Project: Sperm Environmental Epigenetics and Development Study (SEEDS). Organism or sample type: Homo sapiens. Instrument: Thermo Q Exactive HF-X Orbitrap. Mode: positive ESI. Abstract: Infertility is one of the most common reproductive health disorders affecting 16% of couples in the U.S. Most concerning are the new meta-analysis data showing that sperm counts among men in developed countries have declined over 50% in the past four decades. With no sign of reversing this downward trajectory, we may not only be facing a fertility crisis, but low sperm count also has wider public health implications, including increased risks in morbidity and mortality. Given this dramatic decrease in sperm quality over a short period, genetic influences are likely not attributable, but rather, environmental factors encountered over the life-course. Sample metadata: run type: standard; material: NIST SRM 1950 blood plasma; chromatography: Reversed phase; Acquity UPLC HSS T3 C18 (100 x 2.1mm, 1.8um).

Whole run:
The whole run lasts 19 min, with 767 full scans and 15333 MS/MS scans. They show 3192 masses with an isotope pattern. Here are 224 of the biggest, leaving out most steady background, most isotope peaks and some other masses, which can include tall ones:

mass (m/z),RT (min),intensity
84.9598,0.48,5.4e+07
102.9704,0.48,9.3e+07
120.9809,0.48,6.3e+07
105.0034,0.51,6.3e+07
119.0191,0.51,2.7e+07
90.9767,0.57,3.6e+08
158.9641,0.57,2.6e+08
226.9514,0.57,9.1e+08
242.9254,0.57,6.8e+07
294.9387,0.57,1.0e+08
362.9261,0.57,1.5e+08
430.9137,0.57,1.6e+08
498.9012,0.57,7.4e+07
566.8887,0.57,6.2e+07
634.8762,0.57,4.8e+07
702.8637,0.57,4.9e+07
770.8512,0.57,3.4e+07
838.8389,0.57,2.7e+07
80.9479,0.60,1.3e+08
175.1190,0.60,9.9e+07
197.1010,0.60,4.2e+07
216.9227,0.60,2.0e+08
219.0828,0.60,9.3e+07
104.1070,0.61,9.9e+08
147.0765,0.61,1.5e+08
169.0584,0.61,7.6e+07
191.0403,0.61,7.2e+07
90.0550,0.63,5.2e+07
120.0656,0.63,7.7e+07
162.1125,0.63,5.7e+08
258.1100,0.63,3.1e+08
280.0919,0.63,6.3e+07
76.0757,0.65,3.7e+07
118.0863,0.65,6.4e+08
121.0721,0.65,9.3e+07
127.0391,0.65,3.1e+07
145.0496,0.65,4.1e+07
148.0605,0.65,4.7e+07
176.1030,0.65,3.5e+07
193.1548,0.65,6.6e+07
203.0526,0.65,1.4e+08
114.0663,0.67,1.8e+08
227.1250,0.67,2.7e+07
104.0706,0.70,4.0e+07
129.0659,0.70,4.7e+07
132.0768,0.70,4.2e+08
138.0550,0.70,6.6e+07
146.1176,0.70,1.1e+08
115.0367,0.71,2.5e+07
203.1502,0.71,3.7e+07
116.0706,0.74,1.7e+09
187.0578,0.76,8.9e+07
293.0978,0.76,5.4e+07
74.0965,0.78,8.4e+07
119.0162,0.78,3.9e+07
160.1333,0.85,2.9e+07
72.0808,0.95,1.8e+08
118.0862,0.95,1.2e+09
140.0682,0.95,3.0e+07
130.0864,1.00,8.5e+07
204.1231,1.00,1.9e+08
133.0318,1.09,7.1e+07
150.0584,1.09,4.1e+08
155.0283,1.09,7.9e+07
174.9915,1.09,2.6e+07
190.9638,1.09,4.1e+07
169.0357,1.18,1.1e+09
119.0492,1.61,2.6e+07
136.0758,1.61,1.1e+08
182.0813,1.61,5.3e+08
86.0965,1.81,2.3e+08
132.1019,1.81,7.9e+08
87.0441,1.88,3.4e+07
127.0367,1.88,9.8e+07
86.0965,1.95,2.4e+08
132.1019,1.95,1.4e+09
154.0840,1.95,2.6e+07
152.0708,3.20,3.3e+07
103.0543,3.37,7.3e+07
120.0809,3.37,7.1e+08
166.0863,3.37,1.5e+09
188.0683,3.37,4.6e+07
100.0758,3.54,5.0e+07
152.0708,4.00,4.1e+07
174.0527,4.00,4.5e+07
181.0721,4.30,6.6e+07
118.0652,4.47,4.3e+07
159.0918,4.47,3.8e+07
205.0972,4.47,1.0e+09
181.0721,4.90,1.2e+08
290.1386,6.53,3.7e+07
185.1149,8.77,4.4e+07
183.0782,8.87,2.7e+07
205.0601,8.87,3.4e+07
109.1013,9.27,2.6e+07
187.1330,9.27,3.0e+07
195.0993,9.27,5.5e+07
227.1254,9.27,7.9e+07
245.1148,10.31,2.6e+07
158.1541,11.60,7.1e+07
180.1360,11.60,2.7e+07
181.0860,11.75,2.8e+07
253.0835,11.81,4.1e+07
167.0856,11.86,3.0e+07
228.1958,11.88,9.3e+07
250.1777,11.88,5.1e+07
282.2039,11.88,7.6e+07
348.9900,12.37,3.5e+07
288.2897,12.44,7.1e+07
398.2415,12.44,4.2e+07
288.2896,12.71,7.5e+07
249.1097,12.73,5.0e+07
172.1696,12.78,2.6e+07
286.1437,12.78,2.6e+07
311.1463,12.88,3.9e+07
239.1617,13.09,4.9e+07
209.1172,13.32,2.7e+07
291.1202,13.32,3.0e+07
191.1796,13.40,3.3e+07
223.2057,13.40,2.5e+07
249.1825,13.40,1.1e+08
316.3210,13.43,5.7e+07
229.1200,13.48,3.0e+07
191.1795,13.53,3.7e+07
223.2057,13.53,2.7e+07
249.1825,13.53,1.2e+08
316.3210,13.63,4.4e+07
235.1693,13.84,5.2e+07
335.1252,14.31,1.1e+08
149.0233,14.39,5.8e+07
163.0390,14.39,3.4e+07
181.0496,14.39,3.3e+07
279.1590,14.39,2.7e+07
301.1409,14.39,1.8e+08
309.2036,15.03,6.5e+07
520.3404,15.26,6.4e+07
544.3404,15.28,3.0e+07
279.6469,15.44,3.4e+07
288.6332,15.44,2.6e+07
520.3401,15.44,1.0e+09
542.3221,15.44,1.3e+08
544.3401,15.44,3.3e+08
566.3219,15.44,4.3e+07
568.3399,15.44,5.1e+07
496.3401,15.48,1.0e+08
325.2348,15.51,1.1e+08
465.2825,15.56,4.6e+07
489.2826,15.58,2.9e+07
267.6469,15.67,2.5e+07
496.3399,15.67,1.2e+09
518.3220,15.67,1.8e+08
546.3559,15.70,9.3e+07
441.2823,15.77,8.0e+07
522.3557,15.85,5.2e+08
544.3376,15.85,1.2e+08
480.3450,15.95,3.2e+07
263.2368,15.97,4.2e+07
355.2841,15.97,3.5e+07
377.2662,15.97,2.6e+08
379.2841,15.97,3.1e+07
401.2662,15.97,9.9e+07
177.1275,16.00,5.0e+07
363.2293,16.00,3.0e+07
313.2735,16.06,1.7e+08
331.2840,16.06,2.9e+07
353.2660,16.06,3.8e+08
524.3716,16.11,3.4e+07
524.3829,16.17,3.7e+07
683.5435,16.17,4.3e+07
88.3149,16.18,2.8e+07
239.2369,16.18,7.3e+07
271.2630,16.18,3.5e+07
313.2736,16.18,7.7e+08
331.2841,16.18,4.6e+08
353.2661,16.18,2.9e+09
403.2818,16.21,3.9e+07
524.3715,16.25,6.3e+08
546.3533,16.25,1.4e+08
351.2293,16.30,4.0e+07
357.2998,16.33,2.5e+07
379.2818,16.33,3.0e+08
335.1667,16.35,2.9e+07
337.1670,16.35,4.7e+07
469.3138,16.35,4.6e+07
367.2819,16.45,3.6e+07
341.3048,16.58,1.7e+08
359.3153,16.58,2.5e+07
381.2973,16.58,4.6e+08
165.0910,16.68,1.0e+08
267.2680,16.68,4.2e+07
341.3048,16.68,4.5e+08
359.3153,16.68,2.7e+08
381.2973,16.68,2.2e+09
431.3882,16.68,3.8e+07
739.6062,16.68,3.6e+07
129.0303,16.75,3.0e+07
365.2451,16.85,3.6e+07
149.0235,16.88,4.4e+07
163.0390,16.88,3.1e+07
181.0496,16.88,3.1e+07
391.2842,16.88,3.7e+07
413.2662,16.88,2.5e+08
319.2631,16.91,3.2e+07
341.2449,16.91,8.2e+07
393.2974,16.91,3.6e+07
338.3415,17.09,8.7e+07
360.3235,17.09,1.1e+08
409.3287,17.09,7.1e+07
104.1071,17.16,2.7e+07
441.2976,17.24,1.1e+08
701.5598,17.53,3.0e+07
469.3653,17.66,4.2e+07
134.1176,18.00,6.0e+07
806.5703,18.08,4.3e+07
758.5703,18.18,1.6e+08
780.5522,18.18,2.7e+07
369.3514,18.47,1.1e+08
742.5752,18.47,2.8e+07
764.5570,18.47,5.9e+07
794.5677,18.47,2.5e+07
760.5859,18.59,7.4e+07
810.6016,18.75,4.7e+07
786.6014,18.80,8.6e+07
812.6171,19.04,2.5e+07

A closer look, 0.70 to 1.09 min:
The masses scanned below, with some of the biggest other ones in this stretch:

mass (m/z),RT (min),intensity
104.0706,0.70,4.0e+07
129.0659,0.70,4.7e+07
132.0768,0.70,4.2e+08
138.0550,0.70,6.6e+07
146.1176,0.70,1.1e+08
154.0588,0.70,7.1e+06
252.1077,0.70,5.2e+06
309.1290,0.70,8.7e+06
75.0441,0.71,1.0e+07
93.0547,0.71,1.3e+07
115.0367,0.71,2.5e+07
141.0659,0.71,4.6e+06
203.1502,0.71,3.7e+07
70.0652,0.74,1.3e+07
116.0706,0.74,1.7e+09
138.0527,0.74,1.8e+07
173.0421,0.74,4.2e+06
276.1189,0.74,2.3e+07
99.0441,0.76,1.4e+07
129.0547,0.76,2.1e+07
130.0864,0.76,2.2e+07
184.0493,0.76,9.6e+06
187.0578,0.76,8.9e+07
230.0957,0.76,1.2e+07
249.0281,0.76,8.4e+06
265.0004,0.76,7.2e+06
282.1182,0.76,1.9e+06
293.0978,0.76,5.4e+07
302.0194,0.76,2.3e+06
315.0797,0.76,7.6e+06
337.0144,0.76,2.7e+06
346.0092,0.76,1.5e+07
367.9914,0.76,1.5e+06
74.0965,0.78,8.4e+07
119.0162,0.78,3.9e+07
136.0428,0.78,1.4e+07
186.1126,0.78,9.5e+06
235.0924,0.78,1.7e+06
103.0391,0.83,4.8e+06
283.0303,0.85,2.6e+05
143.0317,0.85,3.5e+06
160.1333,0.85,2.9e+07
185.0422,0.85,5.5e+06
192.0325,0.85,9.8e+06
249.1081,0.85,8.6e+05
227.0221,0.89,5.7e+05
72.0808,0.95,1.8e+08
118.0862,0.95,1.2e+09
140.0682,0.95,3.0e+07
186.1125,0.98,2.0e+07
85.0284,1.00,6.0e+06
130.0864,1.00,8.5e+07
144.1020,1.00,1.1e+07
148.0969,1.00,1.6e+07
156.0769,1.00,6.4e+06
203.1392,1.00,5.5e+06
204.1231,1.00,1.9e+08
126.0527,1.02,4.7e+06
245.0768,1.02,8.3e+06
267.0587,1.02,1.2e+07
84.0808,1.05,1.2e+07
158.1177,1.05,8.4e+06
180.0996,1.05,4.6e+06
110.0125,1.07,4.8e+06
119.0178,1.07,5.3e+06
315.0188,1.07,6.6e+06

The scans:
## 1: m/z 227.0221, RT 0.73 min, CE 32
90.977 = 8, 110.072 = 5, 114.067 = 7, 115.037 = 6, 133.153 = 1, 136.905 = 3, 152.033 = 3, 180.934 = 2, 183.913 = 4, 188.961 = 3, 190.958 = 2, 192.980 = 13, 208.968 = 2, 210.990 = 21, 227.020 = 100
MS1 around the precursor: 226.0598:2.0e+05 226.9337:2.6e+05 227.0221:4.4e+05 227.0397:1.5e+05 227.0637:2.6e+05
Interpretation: Reads as inorganic or metal-containing ion. This scan alone may not settle the call. (p = 0.78) The spectrum may be mixed.

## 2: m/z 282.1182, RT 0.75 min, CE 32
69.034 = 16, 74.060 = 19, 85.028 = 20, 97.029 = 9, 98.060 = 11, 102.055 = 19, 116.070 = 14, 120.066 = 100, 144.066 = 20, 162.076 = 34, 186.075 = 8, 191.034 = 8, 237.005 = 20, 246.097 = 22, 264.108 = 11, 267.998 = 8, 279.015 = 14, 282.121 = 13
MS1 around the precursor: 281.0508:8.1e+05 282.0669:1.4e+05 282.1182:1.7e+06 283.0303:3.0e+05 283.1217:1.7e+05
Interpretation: Ion C10H20NO8+, likely [M+H]+ of C10H19NO8; structure open. (p = 0.96).
Peak formulas, by exact mass:
  69.034: C4H5O+
  74.060: C3H8NO+
  85.028: C4H5O2+
  97.029: C5H5O2+
  98.060: C5H8NO+
  102.055: C4H8NO2+
  116.070: C5H10NO2+
  120.066: C4H10NO3+
  144.066: C6H10NO3+
  162.076: C6H12NO4+
  186.075: C8H12NO4+
  246.097: C10H16NO6+
  264.108: C10H18NO7+
  282.121: precursor
Chance of each structure for C10H19NO8 [M+H]+:
  CC(O)C(NC1OC(CO)C(O)C(O)C1O)C(=O)O, p=40%
  CC(O)C(NC1(CO)OC(CO)C(O)C1O)C(=O)O, p=4%
  O-(alpha-mannosyl)-threonine, CC(OC1OC(CO)C(O)C(O)C1O)C(N)C(=O)O, p=4%
  something else, p=52%

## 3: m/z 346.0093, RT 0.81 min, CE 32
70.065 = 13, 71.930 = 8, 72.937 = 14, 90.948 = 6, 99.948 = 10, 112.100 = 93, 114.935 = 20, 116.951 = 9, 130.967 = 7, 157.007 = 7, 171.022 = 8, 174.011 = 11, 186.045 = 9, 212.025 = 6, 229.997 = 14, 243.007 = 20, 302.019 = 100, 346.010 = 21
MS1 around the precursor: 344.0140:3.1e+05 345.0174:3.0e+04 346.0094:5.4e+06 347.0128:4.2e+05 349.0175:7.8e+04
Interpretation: Probably not a sample metabolite as such: iron adduct ion, FeC10H14N2O8+. (p = 0.72)

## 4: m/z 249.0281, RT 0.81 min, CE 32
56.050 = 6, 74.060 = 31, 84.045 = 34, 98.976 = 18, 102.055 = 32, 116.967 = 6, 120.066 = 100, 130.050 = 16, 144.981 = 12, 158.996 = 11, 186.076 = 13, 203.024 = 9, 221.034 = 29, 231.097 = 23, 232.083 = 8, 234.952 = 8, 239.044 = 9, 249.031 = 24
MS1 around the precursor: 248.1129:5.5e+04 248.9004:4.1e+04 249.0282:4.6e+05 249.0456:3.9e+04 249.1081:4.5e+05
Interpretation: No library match. No confident formula. Low-mass fragments fit 130.050 C5H8NO3+, 102.055 C4H8NO2+, 84.045 C4H6NO+, 74.060 C3H8NO+. The spectrum may be mixed.

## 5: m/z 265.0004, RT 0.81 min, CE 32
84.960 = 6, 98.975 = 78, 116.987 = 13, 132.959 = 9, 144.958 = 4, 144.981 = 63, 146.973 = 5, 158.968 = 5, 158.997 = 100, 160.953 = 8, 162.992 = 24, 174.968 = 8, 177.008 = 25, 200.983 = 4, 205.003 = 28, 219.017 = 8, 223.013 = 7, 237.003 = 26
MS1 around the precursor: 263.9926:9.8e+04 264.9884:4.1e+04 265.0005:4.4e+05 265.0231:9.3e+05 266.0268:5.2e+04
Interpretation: Reads as inorganic or metal-containing ion. This scan alone may not settle the call. (p = 0.78) The spectrum may be mixed.

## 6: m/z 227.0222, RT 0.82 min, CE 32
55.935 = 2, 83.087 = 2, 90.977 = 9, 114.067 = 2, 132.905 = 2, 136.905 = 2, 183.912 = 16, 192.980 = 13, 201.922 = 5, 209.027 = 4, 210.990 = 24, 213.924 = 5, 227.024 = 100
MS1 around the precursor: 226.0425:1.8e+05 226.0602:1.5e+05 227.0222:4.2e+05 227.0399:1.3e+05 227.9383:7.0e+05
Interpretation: Reads as inorganic or metal-containing ion. (p = 0.80) The spectrum may be mixed.

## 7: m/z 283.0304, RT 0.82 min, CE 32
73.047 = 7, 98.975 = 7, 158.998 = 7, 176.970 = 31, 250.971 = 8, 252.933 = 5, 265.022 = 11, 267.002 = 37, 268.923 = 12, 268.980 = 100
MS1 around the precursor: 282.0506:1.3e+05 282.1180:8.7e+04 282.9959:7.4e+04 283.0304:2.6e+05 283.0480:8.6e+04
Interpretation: Reads as inorganic or metal-containing ion. (p = 0.80) The spectrum may be mixed.

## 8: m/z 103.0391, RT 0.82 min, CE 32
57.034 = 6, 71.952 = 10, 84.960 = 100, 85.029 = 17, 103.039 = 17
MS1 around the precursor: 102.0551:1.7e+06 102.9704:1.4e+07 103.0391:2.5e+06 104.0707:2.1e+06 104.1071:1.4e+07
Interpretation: Ion C4H7O3+, likely [M+H]+ of C4H6O3; structure open. Much of the strong signal is not assigned to this ion. The spectrum may be mixed.

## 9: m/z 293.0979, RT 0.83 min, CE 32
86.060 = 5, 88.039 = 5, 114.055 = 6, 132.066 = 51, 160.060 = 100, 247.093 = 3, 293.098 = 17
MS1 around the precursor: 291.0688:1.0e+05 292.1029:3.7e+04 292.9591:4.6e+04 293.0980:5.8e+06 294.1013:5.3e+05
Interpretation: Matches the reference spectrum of EDTA. Formula C10H16N2O8, ion [M+H]+, structure O=C(O)CN(CCN(CC(=O)O)CC(=O)O)CC(=O)O.
Peak formulas, by exact mass:
  86.060: C4H8NO+
  88.039: C3H6NO2+
  114.055: C5H8NO2+
  132.066: C5H10NO3+
  160.060: C6H10NO4+ (*CCN(CC(=O)O)CC(=O)O)
  247.093: C9H15N2O6+
  293.098: precursor

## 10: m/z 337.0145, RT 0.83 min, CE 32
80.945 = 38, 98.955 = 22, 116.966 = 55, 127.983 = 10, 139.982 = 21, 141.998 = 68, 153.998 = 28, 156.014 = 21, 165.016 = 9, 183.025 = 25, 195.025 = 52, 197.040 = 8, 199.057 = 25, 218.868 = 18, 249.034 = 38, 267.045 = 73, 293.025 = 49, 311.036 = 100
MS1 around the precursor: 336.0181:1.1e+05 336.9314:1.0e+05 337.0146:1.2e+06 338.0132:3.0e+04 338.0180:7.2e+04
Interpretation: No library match. No confident formula. Losses from the precursor: CO2 to 293.025.

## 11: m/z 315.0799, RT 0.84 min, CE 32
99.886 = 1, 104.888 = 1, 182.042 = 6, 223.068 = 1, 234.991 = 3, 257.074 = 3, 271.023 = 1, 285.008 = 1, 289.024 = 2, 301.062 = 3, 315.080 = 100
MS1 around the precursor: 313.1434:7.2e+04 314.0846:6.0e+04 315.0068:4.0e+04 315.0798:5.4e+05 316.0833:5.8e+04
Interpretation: Elutes with scan 9, and the two masses fit one molecule, C10H16N2O8, as [M+H]+ there and [M+Na]+ here. [M+Na]+ of C10H16N2O8; best candidate, uncertain: EDTA, O=C(O)CN(CCN(CC(=O)O)CC(=O)O)CC(=O)O.

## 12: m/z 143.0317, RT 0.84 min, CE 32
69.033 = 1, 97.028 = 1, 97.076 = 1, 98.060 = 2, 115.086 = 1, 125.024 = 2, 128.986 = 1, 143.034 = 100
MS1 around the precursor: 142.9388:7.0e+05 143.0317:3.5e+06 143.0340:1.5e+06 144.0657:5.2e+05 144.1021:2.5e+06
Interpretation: Ion C6H7O4+, likely [M+H]+ of C6H6O4; structure open. (p = 0.84).
Peak formulas, by exact mass:
  69.033: C4H5O+
  97.028: C5H5O2+
  125.024: C6H5O3+
  143.034: precursor
Chance of each structure for C6H6O4 [M+H]+:
  3-hydroxy-5-(hydroxymethyl)pyran-4-one, O=c1c(O)cocc1CO, p=14%
  cis,cis-muconic acid, O=C(O)C=CC=CC(=O)O, p=6%
  3-(hydroxymethyl)-4-methylfuran-2,5-dione, CC1=C(CO)C(=O)OC1=O, p=4%
  4-hydroxymuconic semialdehyde, O=CC=C(O)C=CC(=O)O, p=4%
  something else, p=72%

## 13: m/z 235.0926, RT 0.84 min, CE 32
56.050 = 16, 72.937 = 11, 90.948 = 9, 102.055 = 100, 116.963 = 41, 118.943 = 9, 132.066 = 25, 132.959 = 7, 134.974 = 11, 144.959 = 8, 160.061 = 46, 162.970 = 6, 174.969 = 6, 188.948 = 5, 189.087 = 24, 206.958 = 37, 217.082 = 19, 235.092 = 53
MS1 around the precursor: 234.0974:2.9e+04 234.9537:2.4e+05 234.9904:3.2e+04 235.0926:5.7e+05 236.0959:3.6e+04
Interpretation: [M+H]+ of C8H14N2O6; best candidate, uncertain: Ethylenediaminetriacetic acid, O=C(O)CNCCN(CC(=O)O)CC(=O)O. (p = 0.54). Likely class: Carboxylic acids and derivatives.
Peak formulas, by exact mass:
  56.050: C3H6N+
  102.055: C4H8NO2+
  132.066: C5H10NO3+
  160.061: C6H10NO4+
  189.087: C7H13N2O4+
  217.082: C8H13N2O5+
  235.092: precursor
Chance of each structure for C8H14N2O6 [M+H]+:
  Ethylenediaminetriacetic acid, O=C(O)CNCCN(CC(=O)O)CC(=O)O, p=54%
  something else, p=46%

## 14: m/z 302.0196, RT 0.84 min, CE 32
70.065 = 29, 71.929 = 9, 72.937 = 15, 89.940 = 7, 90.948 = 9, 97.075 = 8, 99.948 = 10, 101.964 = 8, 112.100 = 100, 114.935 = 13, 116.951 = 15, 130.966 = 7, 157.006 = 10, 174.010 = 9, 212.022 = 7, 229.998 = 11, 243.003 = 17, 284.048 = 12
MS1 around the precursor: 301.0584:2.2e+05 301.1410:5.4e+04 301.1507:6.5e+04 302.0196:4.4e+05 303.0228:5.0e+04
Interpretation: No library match. No confident formula. Low-mass fragments fit 70.065 C4H8N+.

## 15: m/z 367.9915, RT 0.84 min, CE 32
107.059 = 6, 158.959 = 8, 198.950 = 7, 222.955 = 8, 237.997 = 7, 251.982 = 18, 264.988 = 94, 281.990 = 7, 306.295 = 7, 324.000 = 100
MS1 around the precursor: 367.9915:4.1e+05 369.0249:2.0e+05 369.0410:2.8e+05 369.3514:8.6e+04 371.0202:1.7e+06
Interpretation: Probably not a sample metabolite as such: iron adduct ion, FeC9H14NO11+. (p = 0.80)

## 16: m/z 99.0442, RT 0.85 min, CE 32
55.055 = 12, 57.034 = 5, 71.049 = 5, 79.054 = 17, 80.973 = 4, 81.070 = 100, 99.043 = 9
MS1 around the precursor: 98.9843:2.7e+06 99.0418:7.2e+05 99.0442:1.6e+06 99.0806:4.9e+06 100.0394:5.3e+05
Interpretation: Ion C5H7O2+, likely [M+H]+ of C5H6O2; structure open. The spectrum may be mixed.

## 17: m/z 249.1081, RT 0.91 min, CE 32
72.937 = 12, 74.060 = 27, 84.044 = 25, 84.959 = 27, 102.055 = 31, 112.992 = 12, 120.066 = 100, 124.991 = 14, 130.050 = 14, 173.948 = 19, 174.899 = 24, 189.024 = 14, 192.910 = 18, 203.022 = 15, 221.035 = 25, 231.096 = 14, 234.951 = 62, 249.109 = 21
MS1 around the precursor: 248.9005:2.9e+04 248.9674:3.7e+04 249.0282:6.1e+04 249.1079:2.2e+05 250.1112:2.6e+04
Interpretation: Ion C9H17N2O6+, likely [M+H]+ of C9H16N2O6; structure open.

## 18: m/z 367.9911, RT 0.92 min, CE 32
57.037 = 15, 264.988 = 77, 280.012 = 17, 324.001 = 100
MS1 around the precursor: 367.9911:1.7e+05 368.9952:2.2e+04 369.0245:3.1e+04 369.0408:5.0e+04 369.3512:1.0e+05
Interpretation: Probably not a sample metabolite as such: iron adduct ion, FeC9H14NO11+. This scan alone may not settle the call. (p = 0.78)

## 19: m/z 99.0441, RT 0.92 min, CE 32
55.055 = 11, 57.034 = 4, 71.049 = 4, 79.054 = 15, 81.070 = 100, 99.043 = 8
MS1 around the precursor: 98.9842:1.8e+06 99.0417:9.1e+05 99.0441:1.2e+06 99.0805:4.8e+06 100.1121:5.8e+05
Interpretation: Ion C5H7O2+, likely [M+H]+ of C5H6O2; structure open. The spectrum may be mixed.

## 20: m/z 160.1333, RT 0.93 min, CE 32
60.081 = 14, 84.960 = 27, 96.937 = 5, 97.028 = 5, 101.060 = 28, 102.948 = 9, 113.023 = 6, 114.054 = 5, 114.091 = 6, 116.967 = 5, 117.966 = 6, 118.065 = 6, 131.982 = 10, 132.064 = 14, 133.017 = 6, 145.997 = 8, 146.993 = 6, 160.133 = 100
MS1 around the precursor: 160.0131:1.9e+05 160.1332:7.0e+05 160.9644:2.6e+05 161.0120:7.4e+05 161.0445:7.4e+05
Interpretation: Best ion formula, uncertain: C8H18NO2+. The spectrum may be mixed.

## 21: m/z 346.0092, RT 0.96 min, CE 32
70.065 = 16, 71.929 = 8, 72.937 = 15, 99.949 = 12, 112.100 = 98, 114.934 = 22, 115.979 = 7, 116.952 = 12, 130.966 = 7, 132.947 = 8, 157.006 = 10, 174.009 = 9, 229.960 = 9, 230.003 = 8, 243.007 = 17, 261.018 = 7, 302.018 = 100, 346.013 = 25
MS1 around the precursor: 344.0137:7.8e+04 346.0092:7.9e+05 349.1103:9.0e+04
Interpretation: Probably not a sample metabolite as such: iron adduct ion, FeC10H14N2O8+. (p = 0.72)

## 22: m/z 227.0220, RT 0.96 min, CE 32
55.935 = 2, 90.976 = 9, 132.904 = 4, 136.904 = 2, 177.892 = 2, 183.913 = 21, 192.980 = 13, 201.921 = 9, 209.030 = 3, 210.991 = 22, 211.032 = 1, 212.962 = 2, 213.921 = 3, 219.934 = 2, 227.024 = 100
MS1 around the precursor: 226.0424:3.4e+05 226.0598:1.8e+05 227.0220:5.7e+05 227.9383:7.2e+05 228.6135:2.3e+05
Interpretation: Reads as inorganic or metal-containing ion. (p = 0.80)

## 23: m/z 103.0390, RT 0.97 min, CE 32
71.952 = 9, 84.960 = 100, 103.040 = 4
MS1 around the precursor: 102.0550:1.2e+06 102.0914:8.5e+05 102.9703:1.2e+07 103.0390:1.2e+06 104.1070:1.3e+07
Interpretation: Ion C4H7O3+, likely [M+H]+ of C4H6O3; structure open. Much of the strong signal is not assigned to this ion. The spectrum may be mixed.

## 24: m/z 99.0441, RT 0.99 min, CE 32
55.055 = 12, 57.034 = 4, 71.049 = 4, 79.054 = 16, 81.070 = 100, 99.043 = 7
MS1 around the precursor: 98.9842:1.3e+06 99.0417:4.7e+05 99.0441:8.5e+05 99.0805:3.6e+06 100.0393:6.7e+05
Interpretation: Ion C5H7O2+, likely [M+H]+ of C5H6O2; structure open. The spectrum may be mixed.

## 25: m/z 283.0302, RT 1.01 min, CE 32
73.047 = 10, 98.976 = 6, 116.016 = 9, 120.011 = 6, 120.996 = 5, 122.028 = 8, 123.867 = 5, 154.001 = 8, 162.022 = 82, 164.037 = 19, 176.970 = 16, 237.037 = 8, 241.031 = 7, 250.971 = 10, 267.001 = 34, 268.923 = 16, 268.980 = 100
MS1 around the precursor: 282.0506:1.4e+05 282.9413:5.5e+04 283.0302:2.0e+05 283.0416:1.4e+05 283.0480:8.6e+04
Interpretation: Reads as inorganic or metal-containing ion. This scan alone may not settle the call. (p = 0.78) The spectrum may be mixed.

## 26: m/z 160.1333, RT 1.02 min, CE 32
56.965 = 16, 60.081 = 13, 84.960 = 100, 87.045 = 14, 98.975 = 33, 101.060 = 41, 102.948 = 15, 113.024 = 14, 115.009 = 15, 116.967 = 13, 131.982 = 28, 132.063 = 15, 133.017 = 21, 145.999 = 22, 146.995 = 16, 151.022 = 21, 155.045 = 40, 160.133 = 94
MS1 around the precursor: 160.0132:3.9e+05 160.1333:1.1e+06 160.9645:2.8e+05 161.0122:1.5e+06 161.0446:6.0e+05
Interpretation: Best ion formula, uncertain: C8H18NO2+. Much of the strong signal is not assigned to this ion. The spectrum may be mixed.

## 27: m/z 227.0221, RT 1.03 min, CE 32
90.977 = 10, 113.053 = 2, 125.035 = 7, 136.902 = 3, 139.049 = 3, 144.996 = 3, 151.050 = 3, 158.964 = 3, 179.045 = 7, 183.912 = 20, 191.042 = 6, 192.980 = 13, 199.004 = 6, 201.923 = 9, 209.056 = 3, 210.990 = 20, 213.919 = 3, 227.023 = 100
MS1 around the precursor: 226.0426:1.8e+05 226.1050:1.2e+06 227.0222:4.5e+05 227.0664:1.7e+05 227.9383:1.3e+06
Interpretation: Reads as inorganic or metal-containing ion. (p = 0.80) The spectrum may be mixed.

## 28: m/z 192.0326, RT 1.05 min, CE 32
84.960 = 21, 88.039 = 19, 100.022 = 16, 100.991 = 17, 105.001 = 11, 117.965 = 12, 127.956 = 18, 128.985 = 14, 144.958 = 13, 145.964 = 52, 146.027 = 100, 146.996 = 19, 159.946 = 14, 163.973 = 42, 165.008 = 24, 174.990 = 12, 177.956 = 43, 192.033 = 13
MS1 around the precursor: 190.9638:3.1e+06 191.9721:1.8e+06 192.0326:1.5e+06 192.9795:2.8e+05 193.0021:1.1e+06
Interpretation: Ion C6H10NO4S+, likely [M+H]+ of C6H9NO4S; structure open. Much of the strong signal is not assigned to this ion. The spectrum may be mixed.

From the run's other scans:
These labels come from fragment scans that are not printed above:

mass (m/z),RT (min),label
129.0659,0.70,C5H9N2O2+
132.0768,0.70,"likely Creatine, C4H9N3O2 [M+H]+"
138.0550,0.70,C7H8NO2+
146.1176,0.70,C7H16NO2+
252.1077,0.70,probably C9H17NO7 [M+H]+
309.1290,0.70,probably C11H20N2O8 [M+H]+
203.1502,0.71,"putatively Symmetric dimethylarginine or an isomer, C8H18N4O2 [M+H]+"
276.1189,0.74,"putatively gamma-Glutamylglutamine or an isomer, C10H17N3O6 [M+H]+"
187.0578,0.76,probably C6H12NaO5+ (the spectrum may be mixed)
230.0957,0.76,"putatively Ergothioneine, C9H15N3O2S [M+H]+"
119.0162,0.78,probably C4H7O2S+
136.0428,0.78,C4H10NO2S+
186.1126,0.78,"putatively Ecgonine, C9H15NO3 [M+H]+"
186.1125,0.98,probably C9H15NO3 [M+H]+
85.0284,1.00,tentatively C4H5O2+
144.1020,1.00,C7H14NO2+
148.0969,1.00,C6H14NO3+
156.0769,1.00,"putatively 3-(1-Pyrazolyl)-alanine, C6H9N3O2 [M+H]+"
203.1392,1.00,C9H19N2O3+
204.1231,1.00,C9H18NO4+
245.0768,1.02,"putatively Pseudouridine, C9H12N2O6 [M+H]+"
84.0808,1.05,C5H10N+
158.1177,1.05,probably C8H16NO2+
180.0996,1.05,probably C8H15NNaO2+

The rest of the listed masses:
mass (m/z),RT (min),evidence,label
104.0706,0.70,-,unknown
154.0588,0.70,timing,probably [M+Na]+ of the molecule that gives 132.0768 (likely Creatine)
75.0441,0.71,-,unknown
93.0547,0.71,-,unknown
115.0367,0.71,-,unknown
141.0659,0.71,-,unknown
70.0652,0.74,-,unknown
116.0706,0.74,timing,probably [M+NH4]+ of the molecule that gives 99.0441 (C5H6O2)
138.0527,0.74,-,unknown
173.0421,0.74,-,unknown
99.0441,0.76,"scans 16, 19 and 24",probably C5H6O2 [M+H]+ (the spectrum may be mixed)
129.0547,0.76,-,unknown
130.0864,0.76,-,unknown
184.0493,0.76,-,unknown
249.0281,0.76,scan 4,unknown
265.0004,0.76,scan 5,probably an inorganic or metal-containing ion
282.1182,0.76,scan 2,probably C10H19NO8 [M+H]+
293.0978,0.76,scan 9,"putatively EDTA, C10H16N2O8 [M+H]+, usually a lab contaminant"
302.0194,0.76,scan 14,unknown
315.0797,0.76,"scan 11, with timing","probably [M+Na]+ of the molecule that gives 293.0978 (putatively EDTA), usually a lab contaminant"
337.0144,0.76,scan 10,unknown
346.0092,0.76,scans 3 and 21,probably an iron adduct ion
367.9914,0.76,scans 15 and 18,probably an iron adduct ion
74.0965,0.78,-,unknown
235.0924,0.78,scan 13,"tentatively Ethylenediaminetriacetic acid, C8H14N2O6 [M+H]+"
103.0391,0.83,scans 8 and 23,probably C4H6O3 [M+H]+ (the spectrum may be mixed)
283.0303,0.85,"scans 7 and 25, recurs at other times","probably an inorganic or metal-containing ion (perhaps background, or a peak's tail)"
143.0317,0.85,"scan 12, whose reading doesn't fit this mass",unknown
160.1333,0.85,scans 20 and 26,tentatively C8H18NO2+ (the spectrum may be mixed)
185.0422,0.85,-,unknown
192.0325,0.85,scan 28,probably C6H9NO4S [M+H]+ (the spectrum may be mixed)
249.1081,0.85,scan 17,probably C9H16N2O6 [M+H]+
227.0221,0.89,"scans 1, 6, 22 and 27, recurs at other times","probably an inorganic or metal-containing ion (perhaps background, or a peak's tail)"
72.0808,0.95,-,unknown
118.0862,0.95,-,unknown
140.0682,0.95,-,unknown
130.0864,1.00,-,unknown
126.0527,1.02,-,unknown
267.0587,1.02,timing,probably [M+Na]+ of the molecule that gives 245.0768 (putatively Pseudouridine)
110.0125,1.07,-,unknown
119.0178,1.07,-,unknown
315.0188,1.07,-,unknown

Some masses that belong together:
- At 0.70 min, 2 masses probably come from one molecule, likely Creatine (C4H9N3O2): 132.0768 [M+H]+ and 154.0588 [M+Na]+.
- At 0.76 min, 2 masses probably come from one molecule, putatively EDTA (C10H16N2O8), usually a lab contaminant: 293.0978 [M+H]+ and 315.0797 [M+Na]+.
- At 0.76 min, 2 masses probably come from one molecule, C5H6O2: 99.0441 [M+H]+ and 116.0706 [M+NH4]+.
- At 1.02 min, 2 masses probably come from one molecule, putatively Pseudouridine (C9H12N2O6): 245.0768 [M+H]+ and 267.0587 [M+Na]+.